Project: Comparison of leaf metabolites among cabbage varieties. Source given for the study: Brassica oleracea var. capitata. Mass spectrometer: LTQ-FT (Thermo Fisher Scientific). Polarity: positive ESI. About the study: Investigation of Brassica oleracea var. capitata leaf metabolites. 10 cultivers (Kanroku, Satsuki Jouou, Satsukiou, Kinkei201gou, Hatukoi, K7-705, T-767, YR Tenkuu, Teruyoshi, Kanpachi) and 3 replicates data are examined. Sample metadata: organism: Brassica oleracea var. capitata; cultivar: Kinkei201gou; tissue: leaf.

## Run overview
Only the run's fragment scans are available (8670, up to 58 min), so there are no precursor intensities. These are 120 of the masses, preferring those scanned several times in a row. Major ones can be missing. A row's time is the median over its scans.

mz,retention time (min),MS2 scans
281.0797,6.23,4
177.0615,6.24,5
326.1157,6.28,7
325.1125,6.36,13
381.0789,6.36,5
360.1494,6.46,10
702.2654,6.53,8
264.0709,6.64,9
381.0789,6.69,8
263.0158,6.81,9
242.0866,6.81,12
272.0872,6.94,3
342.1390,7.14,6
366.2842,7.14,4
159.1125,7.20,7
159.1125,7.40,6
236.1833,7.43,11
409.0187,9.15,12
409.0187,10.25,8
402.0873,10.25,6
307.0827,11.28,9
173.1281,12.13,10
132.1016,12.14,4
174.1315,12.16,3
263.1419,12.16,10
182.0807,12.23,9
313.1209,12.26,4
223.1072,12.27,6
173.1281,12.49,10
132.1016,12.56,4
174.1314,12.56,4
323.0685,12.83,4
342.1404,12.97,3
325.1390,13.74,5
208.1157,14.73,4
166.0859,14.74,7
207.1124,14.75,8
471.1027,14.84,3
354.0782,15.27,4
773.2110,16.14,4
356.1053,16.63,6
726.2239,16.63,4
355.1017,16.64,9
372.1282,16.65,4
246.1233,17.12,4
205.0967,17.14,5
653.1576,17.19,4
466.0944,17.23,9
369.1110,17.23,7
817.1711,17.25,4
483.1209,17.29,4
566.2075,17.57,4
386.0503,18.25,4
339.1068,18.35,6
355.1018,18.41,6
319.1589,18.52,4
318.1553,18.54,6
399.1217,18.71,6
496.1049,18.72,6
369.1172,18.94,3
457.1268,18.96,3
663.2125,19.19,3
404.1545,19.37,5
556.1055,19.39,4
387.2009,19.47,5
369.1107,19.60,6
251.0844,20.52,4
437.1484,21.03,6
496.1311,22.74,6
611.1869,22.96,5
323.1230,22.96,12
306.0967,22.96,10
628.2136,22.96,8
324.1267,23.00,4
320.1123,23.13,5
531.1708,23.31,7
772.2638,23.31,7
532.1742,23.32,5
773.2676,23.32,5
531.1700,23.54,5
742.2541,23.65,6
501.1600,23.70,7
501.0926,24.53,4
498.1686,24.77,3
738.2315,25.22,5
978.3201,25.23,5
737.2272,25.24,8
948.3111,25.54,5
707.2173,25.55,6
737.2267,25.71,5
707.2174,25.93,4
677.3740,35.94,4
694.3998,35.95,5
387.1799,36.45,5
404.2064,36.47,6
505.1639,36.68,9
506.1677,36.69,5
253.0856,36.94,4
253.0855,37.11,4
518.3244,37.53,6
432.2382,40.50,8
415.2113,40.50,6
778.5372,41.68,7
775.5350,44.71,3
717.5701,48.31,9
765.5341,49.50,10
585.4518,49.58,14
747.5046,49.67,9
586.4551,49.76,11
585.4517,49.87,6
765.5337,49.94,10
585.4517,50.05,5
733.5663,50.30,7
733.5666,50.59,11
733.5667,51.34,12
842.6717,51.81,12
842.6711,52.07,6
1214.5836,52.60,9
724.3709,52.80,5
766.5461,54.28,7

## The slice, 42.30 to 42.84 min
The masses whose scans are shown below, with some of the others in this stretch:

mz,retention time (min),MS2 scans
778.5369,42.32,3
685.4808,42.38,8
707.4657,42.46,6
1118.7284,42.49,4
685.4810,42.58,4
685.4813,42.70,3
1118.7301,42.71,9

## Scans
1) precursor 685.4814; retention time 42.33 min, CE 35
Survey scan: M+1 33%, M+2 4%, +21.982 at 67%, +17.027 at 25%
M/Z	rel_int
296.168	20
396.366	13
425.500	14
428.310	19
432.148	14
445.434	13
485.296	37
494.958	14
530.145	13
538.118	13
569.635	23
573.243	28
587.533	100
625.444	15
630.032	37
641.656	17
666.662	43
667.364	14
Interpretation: Best ion formula, uncertain: C38H70O8P+. A better scan would help confirm this. Much of the strong signal is not assigned to this ion.

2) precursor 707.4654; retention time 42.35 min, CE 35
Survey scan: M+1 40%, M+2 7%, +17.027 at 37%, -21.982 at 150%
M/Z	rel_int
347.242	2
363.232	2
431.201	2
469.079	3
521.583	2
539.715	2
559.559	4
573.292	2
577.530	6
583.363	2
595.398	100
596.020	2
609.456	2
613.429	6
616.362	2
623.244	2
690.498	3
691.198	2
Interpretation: Best ion formula, uncertain: C38H69NaO8P+. This ion alone may not settle the call.

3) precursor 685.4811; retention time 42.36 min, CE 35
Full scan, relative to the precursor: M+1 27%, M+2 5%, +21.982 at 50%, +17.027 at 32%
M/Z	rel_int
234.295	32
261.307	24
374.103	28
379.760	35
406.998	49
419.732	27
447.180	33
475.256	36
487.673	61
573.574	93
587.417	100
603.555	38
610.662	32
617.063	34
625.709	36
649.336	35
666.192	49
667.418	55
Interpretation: Best ion formula, uncertain: C38H70O8P+. A better scan would help confirm this. Much of the strong signal is not assigned to this ion.

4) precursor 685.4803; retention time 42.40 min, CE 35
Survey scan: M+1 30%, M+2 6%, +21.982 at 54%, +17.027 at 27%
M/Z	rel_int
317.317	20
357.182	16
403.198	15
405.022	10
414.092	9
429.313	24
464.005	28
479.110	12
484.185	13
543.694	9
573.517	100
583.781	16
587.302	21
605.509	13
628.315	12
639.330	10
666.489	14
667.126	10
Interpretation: Best ion formula, uncertain: C38H70O8P+. A better scan would help confirm this. Much of the strong signal is not assigned to this ion.

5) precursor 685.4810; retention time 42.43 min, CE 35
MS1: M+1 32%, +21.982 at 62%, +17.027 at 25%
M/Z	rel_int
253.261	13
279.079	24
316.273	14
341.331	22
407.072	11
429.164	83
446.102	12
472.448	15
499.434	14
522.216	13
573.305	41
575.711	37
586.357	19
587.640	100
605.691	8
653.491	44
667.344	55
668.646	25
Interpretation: Best ion formula, uncertain: C38H70O8P+. A better scan would help confirm this. Much of the strong signal is not assigned to this ion.

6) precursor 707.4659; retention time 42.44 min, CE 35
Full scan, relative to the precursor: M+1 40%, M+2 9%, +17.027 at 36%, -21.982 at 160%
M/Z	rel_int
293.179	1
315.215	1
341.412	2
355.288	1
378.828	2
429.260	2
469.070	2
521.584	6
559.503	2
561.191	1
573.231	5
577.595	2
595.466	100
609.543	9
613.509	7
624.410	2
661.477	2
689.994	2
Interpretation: Tentatively the lipid PA 35:3 (C38H69O8P, [M+Na]+). This ion alone may not settle the call.

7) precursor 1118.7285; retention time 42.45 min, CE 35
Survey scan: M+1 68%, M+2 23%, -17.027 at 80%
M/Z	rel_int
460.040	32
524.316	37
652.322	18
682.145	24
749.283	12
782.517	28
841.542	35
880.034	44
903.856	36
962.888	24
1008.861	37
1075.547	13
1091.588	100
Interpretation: Best ion formula, uncertain: C60H96N9O11+. This ion alone may not settle the call. Much of the strong signal is not assigned to this ion.

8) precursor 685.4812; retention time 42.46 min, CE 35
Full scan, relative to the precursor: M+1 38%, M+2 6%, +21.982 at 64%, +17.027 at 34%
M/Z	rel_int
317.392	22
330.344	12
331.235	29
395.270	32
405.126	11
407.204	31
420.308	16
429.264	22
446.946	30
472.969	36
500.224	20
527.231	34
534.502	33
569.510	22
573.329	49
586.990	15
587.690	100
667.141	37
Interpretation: Best ion formula, uncertain: C38H70O8P+. A better scan would help confirm this. Much of the strong signal is not assigned to this ion.

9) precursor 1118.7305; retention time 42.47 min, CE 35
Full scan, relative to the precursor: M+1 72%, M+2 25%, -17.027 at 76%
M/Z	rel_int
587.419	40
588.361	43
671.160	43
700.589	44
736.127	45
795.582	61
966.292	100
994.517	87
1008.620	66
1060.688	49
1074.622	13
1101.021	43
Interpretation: Best ion formula, uncertain: C60H96N9O11+. This ion alone may not settle the call. Much of the strong signal is not assigned to this ion.

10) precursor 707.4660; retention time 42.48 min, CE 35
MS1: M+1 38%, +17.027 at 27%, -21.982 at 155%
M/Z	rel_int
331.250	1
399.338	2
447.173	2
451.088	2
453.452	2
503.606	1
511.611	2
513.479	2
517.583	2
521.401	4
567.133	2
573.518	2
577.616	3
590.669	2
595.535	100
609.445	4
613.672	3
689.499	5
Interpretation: Best ion formula, uncertain: C38H69NaO8P+. This ion alone may not settle the call. Much of the strong signal is not assigned to this ion.

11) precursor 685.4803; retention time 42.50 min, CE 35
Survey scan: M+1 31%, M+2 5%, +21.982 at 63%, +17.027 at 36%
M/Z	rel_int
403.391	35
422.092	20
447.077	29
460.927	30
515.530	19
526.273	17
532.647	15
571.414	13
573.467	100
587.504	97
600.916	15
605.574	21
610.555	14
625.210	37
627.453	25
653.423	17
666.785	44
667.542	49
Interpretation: Probably PA 35:3, C38H69O8P, as [M+H]+. Much of the strong signal is not assigned to this ion.

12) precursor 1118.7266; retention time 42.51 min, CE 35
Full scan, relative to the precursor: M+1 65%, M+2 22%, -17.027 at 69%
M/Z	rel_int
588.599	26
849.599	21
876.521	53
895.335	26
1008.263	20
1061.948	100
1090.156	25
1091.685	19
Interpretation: Best ion formula, uncertain: C60H96N9O11+. This ion alone may not settle the call. Much of the strong signal is not assigned to this ion.

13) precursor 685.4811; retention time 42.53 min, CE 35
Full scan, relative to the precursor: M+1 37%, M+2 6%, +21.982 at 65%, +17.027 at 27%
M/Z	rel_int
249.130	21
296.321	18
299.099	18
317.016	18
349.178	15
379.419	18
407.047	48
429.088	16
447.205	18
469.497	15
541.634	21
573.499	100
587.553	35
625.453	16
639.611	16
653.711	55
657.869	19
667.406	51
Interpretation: Best ion formula, uncertain: C38H70O8P+. A better scan would help confirm this. Much of the strong signal is not assigned to this ion.

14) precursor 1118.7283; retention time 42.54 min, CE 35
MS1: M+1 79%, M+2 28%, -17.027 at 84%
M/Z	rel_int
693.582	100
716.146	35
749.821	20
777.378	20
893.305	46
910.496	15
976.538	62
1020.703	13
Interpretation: Best ion formula, uncertain: C60H96N9O11+. This ion alone may not settle the call. Much of the strong signal is not assigned to this ion.

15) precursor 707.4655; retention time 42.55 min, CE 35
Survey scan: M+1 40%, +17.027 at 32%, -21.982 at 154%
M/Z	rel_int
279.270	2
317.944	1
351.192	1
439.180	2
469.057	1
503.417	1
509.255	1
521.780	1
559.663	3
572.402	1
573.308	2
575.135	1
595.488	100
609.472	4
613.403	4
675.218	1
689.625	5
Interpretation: Best ion formula, uncertain: C38H69NaO8P+. This ion alone may not settle the call.

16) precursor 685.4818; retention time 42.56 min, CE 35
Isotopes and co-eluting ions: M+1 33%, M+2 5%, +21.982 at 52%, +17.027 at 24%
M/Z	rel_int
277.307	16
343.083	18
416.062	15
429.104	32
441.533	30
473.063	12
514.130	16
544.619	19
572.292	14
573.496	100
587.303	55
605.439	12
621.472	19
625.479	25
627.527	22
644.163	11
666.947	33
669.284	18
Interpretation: Best ion formula, uncertain: C38H70O8P+. A better scan would help confirm this. Much of the strong signal is not assigned to this ion.

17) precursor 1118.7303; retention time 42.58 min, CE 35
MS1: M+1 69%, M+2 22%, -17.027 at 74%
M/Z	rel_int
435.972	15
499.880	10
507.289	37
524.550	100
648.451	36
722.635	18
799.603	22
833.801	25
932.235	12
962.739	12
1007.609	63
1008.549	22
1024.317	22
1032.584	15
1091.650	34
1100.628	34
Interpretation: Best ion formula, uncertain: C60H96N9O11+. This ion alone may not settle the call. Much of the strong signal is not assigned to this ion.

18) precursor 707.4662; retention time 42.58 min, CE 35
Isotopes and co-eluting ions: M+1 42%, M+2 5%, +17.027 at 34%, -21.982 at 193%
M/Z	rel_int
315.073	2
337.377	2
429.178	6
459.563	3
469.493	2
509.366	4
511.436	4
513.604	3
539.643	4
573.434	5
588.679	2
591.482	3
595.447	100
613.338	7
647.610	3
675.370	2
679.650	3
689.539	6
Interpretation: Tentatively the lipid PA 35:3 (C38H69O8P, [M+Na]+). This ion alone may not settle the call.

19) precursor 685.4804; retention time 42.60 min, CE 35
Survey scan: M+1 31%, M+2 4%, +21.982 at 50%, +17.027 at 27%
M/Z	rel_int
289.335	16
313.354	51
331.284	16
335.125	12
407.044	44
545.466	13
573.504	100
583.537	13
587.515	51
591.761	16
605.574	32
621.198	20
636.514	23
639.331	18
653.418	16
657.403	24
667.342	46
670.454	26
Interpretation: Best ion formula, uncertain: C38H70O8P+. A better scan would help confirm this. Much of the strong signal is not assigned to this ion.

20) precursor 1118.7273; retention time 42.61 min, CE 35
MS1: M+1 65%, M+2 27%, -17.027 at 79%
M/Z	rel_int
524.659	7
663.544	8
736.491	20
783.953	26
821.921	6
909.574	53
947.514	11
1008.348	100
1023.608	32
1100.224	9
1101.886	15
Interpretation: Best ion formula, uncertain: C60H96N9O11+. This ion alone may not settle the call. Much of the strong signal is not assigned to this ion.

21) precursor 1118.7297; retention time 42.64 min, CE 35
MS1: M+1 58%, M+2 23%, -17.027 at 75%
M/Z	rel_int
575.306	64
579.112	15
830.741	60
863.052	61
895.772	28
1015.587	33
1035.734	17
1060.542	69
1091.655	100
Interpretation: Best ion formula, uncertain: C60H96N9O11+. This ion alone may not settle the call. Much of the strong signal is not assigned to this ion.

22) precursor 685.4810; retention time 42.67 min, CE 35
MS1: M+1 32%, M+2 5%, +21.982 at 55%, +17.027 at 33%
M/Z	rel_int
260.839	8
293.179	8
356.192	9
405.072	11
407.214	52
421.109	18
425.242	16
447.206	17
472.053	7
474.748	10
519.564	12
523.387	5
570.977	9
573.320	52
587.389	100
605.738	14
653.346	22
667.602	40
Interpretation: Best ion formula, uncertain: C38H70O8P+. A better scan would help confirm this. Much of the strong signal is not assigned to this ion.

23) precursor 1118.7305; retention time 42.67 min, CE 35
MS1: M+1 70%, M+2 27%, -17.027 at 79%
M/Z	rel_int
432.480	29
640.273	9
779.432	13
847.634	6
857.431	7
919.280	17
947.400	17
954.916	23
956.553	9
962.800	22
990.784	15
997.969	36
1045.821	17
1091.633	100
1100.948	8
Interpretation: Best ion formula, uncertain: C60H96N9O11+. This ion alone may not settle the call. Much of the strong signal is not assigned to this ion.

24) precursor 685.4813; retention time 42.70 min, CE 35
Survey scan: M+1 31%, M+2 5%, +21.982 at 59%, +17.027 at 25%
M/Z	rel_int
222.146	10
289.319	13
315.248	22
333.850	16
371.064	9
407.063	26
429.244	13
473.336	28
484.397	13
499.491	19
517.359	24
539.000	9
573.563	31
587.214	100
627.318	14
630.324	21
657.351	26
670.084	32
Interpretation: Best ion formula, uncertain: C38H70O8P+. A better scan would help confirm this. Much of the strong signal is not assigned to this ion.

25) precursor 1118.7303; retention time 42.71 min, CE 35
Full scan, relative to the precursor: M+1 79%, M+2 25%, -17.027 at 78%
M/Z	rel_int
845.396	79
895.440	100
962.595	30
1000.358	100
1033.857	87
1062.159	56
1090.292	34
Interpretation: Best ion formula, uncertain: C60H96N9O11+. This ion alone may not settle the call. Much of the strong signal is not assigned to this ion.

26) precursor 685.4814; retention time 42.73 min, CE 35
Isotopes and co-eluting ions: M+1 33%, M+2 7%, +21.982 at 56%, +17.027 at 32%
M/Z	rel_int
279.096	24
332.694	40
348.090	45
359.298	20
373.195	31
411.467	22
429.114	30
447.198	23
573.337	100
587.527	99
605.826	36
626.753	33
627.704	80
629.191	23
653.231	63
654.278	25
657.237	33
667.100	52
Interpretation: Best ion formula, uncertain: C38H70O8P+. A better scan would help confirm this. Much of the strong signal is not assigned to this ion.

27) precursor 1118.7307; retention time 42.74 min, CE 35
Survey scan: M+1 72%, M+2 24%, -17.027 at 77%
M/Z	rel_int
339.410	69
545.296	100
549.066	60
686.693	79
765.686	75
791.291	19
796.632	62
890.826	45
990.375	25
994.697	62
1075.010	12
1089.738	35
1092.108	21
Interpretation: Best ion formula, uncertain: C60H96N9O11+. This ion alone may not settle the call. Much of the strong signal is not assigned to this ion.

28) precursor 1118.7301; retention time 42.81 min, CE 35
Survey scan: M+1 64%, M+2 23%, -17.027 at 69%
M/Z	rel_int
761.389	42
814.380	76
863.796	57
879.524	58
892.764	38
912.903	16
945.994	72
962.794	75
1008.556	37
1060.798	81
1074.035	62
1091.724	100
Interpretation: Best ion formula, uncertain: C60H96N9O11+. This ion alone may not settle the call. Much of the strong signal is not assigned to this ion.

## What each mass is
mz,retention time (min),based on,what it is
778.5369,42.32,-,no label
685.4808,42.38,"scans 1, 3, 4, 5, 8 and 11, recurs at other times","likely PA 35:3, C38H69O8P [M+H]+ (the spectrum may be mixed) (perhaps background, or a peak's tail)"
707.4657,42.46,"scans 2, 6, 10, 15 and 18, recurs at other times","tentatively PA 35:3, C38H69O8P [M+Na]+ (perhaps background, or a peak's tail)"
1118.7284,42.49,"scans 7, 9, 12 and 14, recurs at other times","tentatively C60H96N9O11+ (the spectrum may be mixed) (perhaps background, or a peak's tail)"
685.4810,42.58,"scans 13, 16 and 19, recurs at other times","tentatively C38H70O8P+ (the spectrum may be mixed) (perhaps background, or a peak's tail)"
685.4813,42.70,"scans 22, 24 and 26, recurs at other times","tentatively C38H70O8P+ (the spectrum may be mixed) (perhaps background, or a peak's tail)"
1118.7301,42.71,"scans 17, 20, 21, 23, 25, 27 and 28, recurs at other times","tentatively C60H96N9O11+ (the spectrum may be mixed) (perhaps background, or a peak's tail)"